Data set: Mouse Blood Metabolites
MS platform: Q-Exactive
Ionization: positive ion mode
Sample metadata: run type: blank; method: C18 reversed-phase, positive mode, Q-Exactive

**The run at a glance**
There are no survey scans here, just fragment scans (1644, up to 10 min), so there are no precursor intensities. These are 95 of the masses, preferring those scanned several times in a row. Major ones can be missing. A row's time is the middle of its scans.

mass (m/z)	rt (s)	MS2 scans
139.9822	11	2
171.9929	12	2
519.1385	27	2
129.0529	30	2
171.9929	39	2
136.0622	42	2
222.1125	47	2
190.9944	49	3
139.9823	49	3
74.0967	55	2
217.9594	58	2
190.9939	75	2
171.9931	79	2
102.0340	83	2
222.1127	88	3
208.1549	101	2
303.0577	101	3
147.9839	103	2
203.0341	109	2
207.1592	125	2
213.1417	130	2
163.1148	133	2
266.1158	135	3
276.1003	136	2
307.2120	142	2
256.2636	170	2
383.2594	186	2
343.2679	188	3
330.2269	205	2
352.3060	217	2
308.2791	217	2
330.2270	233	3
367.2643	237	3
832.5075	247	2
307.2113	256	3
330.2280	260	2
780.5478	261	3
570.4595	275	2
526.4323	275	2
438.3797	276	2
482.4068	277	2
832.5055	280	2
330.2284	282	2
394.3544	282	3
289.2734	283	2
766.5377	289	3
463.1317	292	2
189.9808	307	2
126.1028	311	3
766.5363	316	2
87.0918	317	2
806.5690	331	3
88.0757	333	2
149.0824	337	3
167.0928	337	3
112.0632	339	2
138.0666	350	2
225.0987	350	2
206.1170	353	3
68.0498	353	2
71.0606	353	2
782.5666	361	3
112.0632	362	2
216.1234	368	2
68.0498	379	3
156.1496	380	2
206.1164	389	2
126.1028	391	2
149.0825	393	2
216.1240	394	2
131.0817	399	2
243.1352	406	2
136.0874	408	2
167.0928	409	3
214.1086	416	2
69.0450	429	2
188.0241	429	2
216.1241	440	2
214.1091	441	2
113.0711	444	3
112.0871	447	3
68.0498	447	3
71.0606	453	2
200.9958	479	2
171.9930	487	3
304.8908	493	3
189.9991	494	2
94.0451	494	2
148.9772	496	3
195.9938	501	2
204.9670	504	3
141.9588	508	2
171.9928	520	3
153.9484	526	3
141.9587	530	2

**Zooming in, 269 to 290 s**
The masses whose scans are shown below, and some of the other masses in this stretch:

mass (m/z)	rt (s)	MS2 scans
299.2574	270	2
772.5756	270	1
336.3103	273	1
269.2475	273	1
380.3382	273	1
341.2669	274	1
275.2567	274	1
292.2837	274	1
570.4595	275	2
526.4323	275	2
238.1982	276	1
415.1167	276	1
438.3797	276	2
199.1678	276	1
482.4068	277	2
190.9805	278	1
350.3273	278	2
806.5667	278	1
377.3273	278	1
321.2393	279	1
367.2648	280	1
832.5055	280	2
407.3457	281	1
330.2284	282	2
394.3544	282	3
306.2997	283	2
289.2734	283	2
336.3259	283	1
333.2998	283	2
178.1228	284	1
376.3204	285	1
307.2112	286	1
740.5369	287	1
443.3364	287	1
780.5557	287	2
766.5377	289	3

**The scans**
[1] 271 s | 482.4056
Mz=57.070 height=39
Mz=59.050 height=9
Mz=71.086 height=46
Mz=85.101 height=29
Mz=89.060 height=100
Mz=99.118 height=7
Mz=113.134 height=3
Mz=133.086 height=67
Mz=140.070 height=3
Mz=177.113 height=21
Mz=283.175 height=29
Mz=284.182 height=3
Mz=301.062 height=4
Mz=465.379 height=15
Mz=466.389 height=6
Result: Likely formula C25H52O7 ([M+NH4]+, ion C25H56NO7+). (p = 0.99). Likely class: Organooxygen compounds.
Peaks: 465.379 = C25H53O7+ loss of NH3; 283.175 = C12H27O7+; 99.118 = C7H15+; 85.101 = C6H13+; 71.086 = C5H11+; 59.050 = C3H7O+; 57.070 = C4H9+

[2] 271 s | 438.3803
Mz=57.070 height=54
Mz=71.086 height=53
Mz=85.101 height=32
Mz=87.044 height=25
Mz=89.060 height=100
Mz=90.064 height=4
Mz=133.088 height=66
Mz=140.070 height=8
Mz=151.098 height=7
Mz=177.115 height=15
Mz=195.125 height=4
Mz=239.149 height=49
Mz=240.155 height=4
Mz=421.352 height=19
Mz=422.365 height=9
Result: Likely formula C23H48O6 ([M+NH4]+, ion C23H52NO6+). (p = 0.97). Likely class: Organooxygen compounds.
Peaks: 421.352 = C23H49O6+ loss of NH3; 239.149 = C10H23O6+; 151.098 = C6H15O4+; 87.044 = C4H7O2+; 85.101 = C6H13+; 71.086 = C5H11+; 57.070 = C4H9+

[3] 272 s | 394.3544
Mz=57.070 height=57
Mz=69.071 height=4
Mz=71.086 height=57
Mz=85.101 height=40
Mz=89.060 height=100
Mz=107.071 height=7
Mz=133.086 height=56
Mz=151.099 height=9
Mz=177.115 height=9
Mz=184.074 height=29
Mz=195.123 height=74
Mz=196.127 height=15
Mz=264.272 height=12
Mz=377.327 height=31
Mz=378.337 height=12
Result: Likely formula C21H44O5 ([M+NH4]+, ion C21H48NO5+). (p = 0.98). Likely class: Organooxygen compounds.
Peaks: 377.327 = C21H45O5+ loss of NH3; 264.272 = C18H34N+; 195.123 = C8H19O5+; 107.071 = C4H11O3+; 85.101 = C6H13+; 71.086 = C5H11+; 57.070 = C4H9+

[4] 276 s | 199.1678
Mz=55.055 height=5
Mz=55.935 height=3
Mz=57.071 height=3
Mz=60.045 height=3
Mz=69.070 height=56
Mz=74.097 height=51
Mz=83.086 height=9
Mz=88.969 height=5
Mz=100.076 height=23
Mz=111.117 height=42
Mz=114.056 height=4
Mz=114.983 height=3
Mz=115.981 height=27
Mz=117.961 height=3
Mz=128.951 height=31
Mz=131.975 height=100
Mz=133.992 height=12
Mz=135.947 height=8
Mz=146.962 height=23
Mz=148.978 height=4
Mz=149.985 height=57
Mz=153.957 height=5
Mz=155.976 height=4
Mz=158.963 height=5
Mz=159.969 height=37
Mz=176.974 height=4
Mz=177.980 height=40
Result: Likely formula C12H22O2 ([M+H]+, ion C12H23O2+). Some main peaks are unassigned, so the spectrum may be mixed.

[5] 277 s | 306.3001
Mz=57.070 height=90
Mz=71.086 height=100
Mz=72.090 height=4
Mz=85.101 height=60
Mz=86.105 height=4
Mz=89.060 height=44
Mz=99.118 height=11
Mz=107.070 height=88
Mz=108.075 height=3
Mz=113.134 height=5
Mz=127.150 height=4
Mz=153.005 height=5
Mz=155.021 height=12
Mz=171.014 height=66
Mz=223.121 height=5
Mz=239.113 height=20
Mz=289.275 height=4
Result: Likely formula C17H36O3 ([M+NH4]+, ion C17H40NO3+). (p = 0.95). Likely class: Organooxygen compounds.
Peaks: 113.134 = C8H17+; 107.070 = C4H11O3+; 99.118 = C7H15+; 85.101 = C6H13+; 71.086 = C5H11+; 57.070 = C4H9+
Candidates for C17H36O3 [M+NH4]+, with the chance of each: 2-(2-tridecoxyethoxy)ethanol, CCCCCCCCCCCCCOCCOCCO: 0.16; something else: 0.84

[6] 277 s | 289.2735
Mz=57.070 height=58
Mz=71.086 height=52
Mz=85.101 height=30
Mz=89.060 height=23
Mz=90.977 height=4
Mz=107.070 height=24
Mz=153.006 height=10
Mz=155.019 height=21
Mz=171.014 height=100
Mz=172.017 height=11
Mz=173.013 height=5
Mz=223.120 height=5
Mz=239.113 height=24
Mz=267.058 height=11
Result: Elutes with scan 5, and together they fit one molecule, C17H36O3, as [M+NH4]+ there and [M+H]+ here. The ion is then C17H37O3+.
Peaks: 107.070 = C4H11O3+; 85.101 = C6H13+; 71.086 = C5H11+; 57.070 = C4H9+

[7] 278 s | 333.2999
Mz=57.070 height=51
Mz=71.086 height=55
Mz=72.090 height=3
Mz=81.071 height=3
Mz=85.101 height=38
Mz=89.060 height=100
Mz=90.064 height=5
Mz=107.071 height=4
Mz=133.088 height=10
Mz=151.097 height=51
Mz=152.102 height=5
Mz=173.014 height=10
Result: Tentatively 2-[2-(2-tridecoxyethoxy)ethoxy]ethanol, CCCCCCCCCCCCCOCCOCCOCCO or a related isomer (C19H40O4, [M+H]+). (p = 0.65). Likely class: Organooxygen compounds.
Peaks: 151.097 = C6H15O4+; 107.071 = C4H11O3+; 85.101 = C6H13+; 71.086 = C5H11+; 57.070 = C4H9+

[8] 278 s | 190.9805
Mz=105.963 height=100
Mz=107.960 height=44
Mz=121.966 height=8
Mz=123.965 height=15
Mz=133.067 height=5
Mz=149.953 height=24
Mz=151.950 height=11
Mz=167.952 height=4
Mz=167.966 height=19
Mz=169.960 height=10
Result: Reads as inorganic or metal-containing ion. (p = 0.80)

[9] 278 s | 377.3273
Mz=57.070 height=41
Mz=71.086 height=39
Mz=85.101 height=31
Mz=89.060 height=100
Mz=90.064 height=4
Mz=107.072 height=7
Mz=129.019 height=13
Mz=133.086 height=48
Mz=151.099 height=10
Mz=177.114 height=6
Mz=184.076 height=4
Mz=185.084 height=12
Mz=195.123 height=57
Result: Appears at about the same time as scan 3, and together they fit one molecule, C21H44O5, as [M+NH4]+ there and [M+H]+ here. So this ion is probably C21H45O5+.
Peaks: 195.123 = C8H19O5+; 107.072 = C4H11O3+; 85.101 = C6H13+; 71.086 = C5H11+; 57.070 = C4H9+
Candidates for C21H44O5 [M+H]+, with the chance of each: 2-[2-[2-(2-tridecoxyethoxy)ethoxy]ethoxy]ethanol, CCCCCCCCCCCCCOCCOCCOCCOCCO: 0.44; something else: 0.56

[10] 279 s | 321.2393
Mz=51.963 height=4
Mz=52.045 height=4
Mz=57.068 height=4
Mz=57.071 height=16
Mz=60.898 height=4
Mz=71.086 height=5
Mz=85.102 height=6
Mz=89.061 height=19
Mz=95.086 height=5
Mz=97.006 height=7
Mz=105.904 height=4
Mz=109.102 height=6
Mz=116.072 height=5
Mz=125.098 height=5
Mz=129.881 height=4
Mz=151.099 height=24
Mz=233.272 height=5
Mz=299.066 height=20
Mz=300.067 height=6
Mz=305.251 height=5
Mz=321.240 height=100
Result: Composition C18H34NaO3+; not identified further. This ion alone may not settle the call.

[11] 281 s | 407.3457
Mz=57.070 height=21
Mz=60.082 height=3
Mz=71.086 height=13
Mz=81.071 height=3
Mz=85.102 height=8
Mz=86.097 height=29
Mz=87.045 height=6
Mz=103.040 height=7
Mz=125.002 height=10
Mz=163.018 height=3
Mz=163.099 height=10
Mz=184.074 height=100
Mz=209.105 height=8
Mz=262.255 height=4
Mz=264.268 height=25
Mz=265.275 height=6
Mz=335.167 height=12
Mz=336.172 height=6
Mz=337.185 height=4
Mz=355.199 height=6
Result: Small ions: 87.045 C4H7O2+, 86.097 C5H12N+, 85.102 C6H13+, 71.086 C5H11+, 57.070 C4H9+. Formula: undetermined. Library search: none.

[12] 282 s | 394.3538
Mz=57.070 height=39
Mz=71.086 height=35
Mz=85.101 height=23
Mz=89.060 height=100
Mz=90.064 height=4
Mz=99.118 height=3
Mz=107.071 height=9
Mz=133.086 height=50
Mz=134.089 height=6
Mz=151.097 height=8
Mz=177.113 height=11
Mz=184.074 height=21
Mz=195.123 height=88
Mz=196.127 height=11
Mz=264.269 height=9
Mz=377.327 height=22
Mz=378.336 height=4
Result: Likely formula C21H44O5 ([M+NH4]+, ion C21H48NO5+). (p = 0.99). Likely class: Organooxygen compounds.
Peaks: 377.327 = C21H45O5+ loss of NH3; 264.269 = C18H34N+; 195.123 = C8H19O5+; 151.097 = C6H15O4+; 107.071 = C4H11O3+; 85.101 = C6H13+; 71.086 = C5H11+; 57.070 = C4H9+

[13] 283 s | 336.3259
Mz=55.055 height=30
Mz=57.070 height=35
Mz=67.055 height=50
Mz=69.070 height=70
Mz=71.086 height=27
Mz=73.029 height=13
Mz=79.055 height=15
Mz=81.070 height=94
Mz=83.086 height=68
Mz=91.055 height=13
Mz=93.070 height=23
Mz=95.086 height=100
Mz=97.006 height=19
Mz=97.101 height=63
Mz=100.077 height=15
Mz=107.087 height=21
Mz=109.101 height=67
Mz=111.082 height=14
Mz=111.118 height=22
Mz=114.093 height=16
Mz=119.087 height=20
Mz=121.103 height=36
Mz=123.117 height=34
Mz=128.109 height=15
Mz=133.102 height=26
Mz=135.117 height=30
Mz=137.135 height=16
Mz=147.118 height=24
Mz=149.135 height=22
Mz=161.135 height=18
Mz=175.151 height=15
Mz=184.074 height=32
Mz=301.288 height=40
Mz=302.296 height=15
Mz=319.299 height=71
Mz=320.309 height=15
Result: Level 4: C22H41NO | [M+H]+.
Peaks: 319.299 = C22H39O+ loss of NH3; 301.288 = C22H37+ loss of H2O + NH3; 149.135 = C11H17+; 147.118 = C11H15+; 135.117 = C10H15+; 133.102 = C10H13+; 128.109 = C7H14NO+; 123.117 = C9H15+; 121.103 = C9H13+; 119.087 = C9H11+; 114.093 = C6H12NO+; 111.118 = C8H15+; 111.082 = C7H11O+; 109.101 = C8H13+; 107.087 = C8H11+; 100.077 = C5H10NO+; 97.101 = C7H13+; 95.086 = C7H11+; 93.070 = C7H9+; 91.055 = C7H7+; 83.086 = C6H11+; 81.070 = C6H9+; 79.055 = C6H7+; 71.086 = C5H11+; 69.070 = C5H9+; 67.055 = C5H7+; 57.070 = C4H9+; 55.055 = C4H7+

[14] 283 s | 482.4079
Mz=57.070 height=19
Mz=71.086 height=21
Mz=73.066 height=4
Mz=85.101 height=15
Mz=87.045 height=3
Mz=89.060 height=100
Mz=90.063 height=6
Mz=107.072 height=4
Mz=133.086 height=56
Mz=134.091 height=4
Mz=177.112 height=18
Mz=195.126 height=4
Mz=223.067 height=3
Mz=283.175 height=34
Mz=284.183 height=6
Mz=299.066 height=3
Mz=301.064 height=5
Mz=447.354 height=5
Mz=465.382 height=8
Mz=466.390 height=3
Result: Likely formula C25H52O7 ([M+NH4]+, ion C25H56NO7+). (p = 0.88). Likely class: Organooxygen compounds.
Peaks: 465.382 = C25H53O7+ loss of NH3; 283.175 = C12H27O7+; 85.101 = C6H13+; 71.086 = C5H11+; 57.070 = C4H9+
Candidates for C25H52O7 [M+NH4]+, with the chance of each: CCCCCCCCCCCCCOCCOCCOCCOCCOCCOCCO: 0.28; CCCCCCCCCCCC(C)OCCOCCOCCOCCOCCOCCO (in silico): 0.06; something else: 0.66

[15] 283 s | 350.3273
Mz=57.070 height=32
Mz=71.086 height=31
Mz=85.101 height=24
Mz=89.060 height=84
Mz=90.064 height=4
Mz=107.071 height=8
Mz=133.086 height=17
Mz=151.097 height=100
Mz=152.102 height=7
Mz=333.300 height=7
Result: Tentatively 2-[2-(2-tridecoxyethoxy)ethoxy]ethanol, CCCCCCCCCCCCCOCCOCCOCCO or a related isomer (C19H40O4, [M+NH4]+). (p = 0.59). Likely class: Organooxygen compounds.
Peaks: 333.300 = C19H41O4+ loss of NH3; 151.097 = C6H15O4+; 107.071 = C4H11O3+; 85.101 = C6H13+; 71.086 = C5H11+; 57.070 = C4H9+

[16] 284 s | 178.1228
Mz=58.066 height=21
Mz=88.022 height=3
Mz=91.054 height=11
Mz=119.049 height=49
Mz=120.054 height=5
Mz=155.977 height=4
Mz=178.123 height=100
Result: Composition C11H16NO+; not identified further. (p = 1.00). Likely class: Benzene and substituted derivatives.
Peaks: 178.123 = C11H16NO+ (precursor); 119.049 = C8H7O+ loss of C3H9N; 91.054 = C7H7+ loss of C4H9NO; 58.066 = C3H8N+
Candidates for C11H16NO [M]+, with the chance of each: (3-formylphenyl)methyl-trimethylazanium, C[N+](C)(C)Cc1cccc(C=O)c1: 0.34; (2-formylphenyl)methyl-trimethylazanium, C[N+](C)(C)Cc1ccccc1C=O: 0.27; trimethyl(phenacyl)azanium, C[N+](C)(C)CC(=O)c1ccccc1: 0.16; (4-formylphenyl)methyl-trimethylazanium, C[N+](C)(C)Cc1ccc(C=O)cc1: 0.04; something else: 0.19

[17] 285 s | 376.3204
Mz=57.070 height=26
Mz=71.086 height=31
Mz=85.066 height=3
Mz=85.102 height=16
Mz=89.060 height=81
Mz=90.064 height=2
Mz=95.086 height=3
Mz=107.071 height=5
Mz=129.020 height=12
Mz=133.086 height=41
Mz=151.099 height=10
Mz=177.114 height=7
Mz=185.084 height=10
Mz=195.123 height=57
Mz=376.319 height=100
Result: Small ions: 89.060 C4H9O2+, 85.102 C6H13+, 71.086 C5H11+, 57.070 C4H9+. Often a marker: 89.060 (polyethylene glycol unit); isomers are possible. Formula: undetermined. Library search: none.

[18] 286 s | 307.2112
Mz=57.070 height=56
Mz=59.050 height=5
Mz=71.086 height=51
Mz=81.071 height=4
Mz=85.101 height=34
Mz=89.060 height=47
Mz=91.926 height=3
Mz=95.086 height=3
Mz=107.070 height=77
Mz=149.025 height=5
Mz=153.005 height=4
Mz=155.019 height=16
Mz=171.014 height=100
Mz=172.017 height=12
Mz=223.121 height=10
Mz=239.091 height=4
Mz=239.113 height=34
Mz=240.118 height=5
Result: Small ions: 89.060 C4H9O2+, 85.101 C6H13+, 71.086 C5H11+, 57.070 C4H9+. Often a marker: 89.060 (polyethylene glycol unit); isomers are possible. Formula: undetermined. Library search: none.

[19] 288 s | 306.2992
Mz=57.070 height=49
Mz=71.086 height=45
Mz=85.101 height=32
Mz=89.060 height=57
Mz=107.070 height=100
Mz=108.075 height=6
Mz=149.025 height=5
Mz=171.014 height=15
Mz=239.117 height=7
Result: Likely formula C17H36O3 ([M+NH4]+, ion C17H40NO3+). (p = 0.97). Likely class: Organooxygen compounds.
Peaks: 107.070 = C4H11O3+; 85.101 = C6H13+; 71.086 = C5H11+; 57.070 = C4H9+
Candidates for C17H36O3 [M+NH4]+, with the chance of each: 2-(2-tridecoxyethoxy)ethanol, CCCCCCCCCCCCCOCCOCCO: 0.16; something else: 0.84

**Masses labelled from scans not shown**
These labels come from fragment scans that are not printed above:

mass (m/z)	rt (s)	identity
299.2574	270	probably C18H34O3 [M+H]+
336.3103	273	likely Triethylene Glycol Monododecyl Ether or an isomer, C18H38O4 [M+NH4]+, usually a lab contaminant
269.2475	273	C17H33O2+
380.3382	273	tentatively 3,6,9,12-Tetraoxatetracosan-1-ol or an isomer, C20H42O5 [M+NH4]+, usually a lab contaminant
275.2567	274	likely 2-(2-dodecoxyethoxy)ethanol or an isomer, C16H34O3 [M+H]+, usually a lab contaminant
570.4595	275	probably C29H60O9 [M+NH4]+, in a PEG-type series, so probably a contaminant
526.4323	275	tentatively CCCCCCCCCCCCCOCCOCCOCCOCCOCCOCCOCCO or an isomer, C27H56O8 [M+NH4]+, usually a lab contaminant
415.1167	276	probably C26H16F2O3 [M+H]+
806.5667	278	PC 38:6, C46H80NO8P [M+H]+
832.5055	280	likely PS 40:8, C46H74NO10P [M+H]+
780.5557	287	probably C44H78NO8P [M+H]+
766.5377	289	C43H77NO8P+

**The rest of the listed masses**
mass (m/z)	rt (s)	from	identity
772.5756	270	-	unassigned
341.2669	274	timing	probably [M+Na]+ of the molecule that gives 336.3103 (likely Triethylene Glycol Monododecyl Ether or an isomer), usually a lab contaminant
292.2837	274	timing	probably [M+NH4]+ of the molecule that gives 275.2567 (likely 2-(2-dodecoxyethoxy)ethanol or an isomer), usually a lab contaminant
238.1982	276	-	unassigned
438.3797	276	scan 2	probably C23H48O6 [M+NH4]+, in a PEG-type series, so probably a contaminant
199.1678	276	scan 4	probably C12H22O2 [M+H]+ (the spectrum may be mixed)
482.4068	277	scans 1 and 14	probably C25H52O7 [M+NH4]+, in a PEG-type series, so probably a contaminant
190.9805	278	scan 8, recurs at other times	probably an inorganic or metal-containing ion (perhaps background, or a peak's tail)
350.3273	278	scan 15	tentatively 2-[2-(2-tridecoxyethoxy)ethoxy]ethanol or an isomer, C19H40O4 [M+NH4]+, usually a lab contaminant
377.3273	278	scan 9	probably C21H44O5 [M+H]+
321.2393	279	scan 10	probably C18H34NaO3+
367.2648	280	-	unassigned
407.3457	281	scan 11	unassigned
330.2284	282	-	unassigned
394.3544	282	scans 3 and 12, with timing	probably [M+NH4]+ of the molecule that gives 377.3273 (C21H44O5)
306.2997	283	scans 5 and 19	probably C17H36O3 [M+NH4]+, in a PEG-type series, so probably a contaminant
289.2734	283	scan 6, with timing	probably [M+H]+ of the molecule that gives 306.2997 (C17H36O3), in a PEG-type series, so probably a contaminant
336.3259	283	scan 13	probably C22H41NO [M+H]+
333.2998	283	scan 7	tentatively 2-[2-(2-tridecoxyethoxy)ethoxy]ethanol or an isomer, C19H40O4 [M+H]+, usually a lab contaminant
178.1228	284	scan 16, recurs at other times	C11H16NO+ (perhaps background, or a peak's tail)
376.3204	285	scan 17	unassigned
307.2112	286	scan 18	unassigned
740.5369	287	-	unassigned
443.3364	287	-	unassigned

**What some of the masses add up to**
- At 273 s, 2 masses probably come from one molecule, likely Triethylene Glycol Monododecyl Ether or an isomer (C18H38O4), usually a lab contaminant: 336.3103 [M+NH4]+ and 341.2669 [M+Na]+.
- At 274 s, 2 masses probably come from one molecule, likely 2-(2-dodecoxyethoxy)ethanol or an isomer (C16H34O3), usually a lab contaminant: 275.2567 [M+H]+ and 292.2837 [M+NH4]+.
- At 278 s, 2 masses probably come from one molecule, C21H44O5: 377.3273 [M+H]+ and 394.3544 [M+NH4]+.
- At 283 s, 2 masses probably come from one molecule, C17H36O3, in a PEG-type series, so probably a contaminant: 306.2997 [M+NH4]+ and 289.2734 [M+H]+.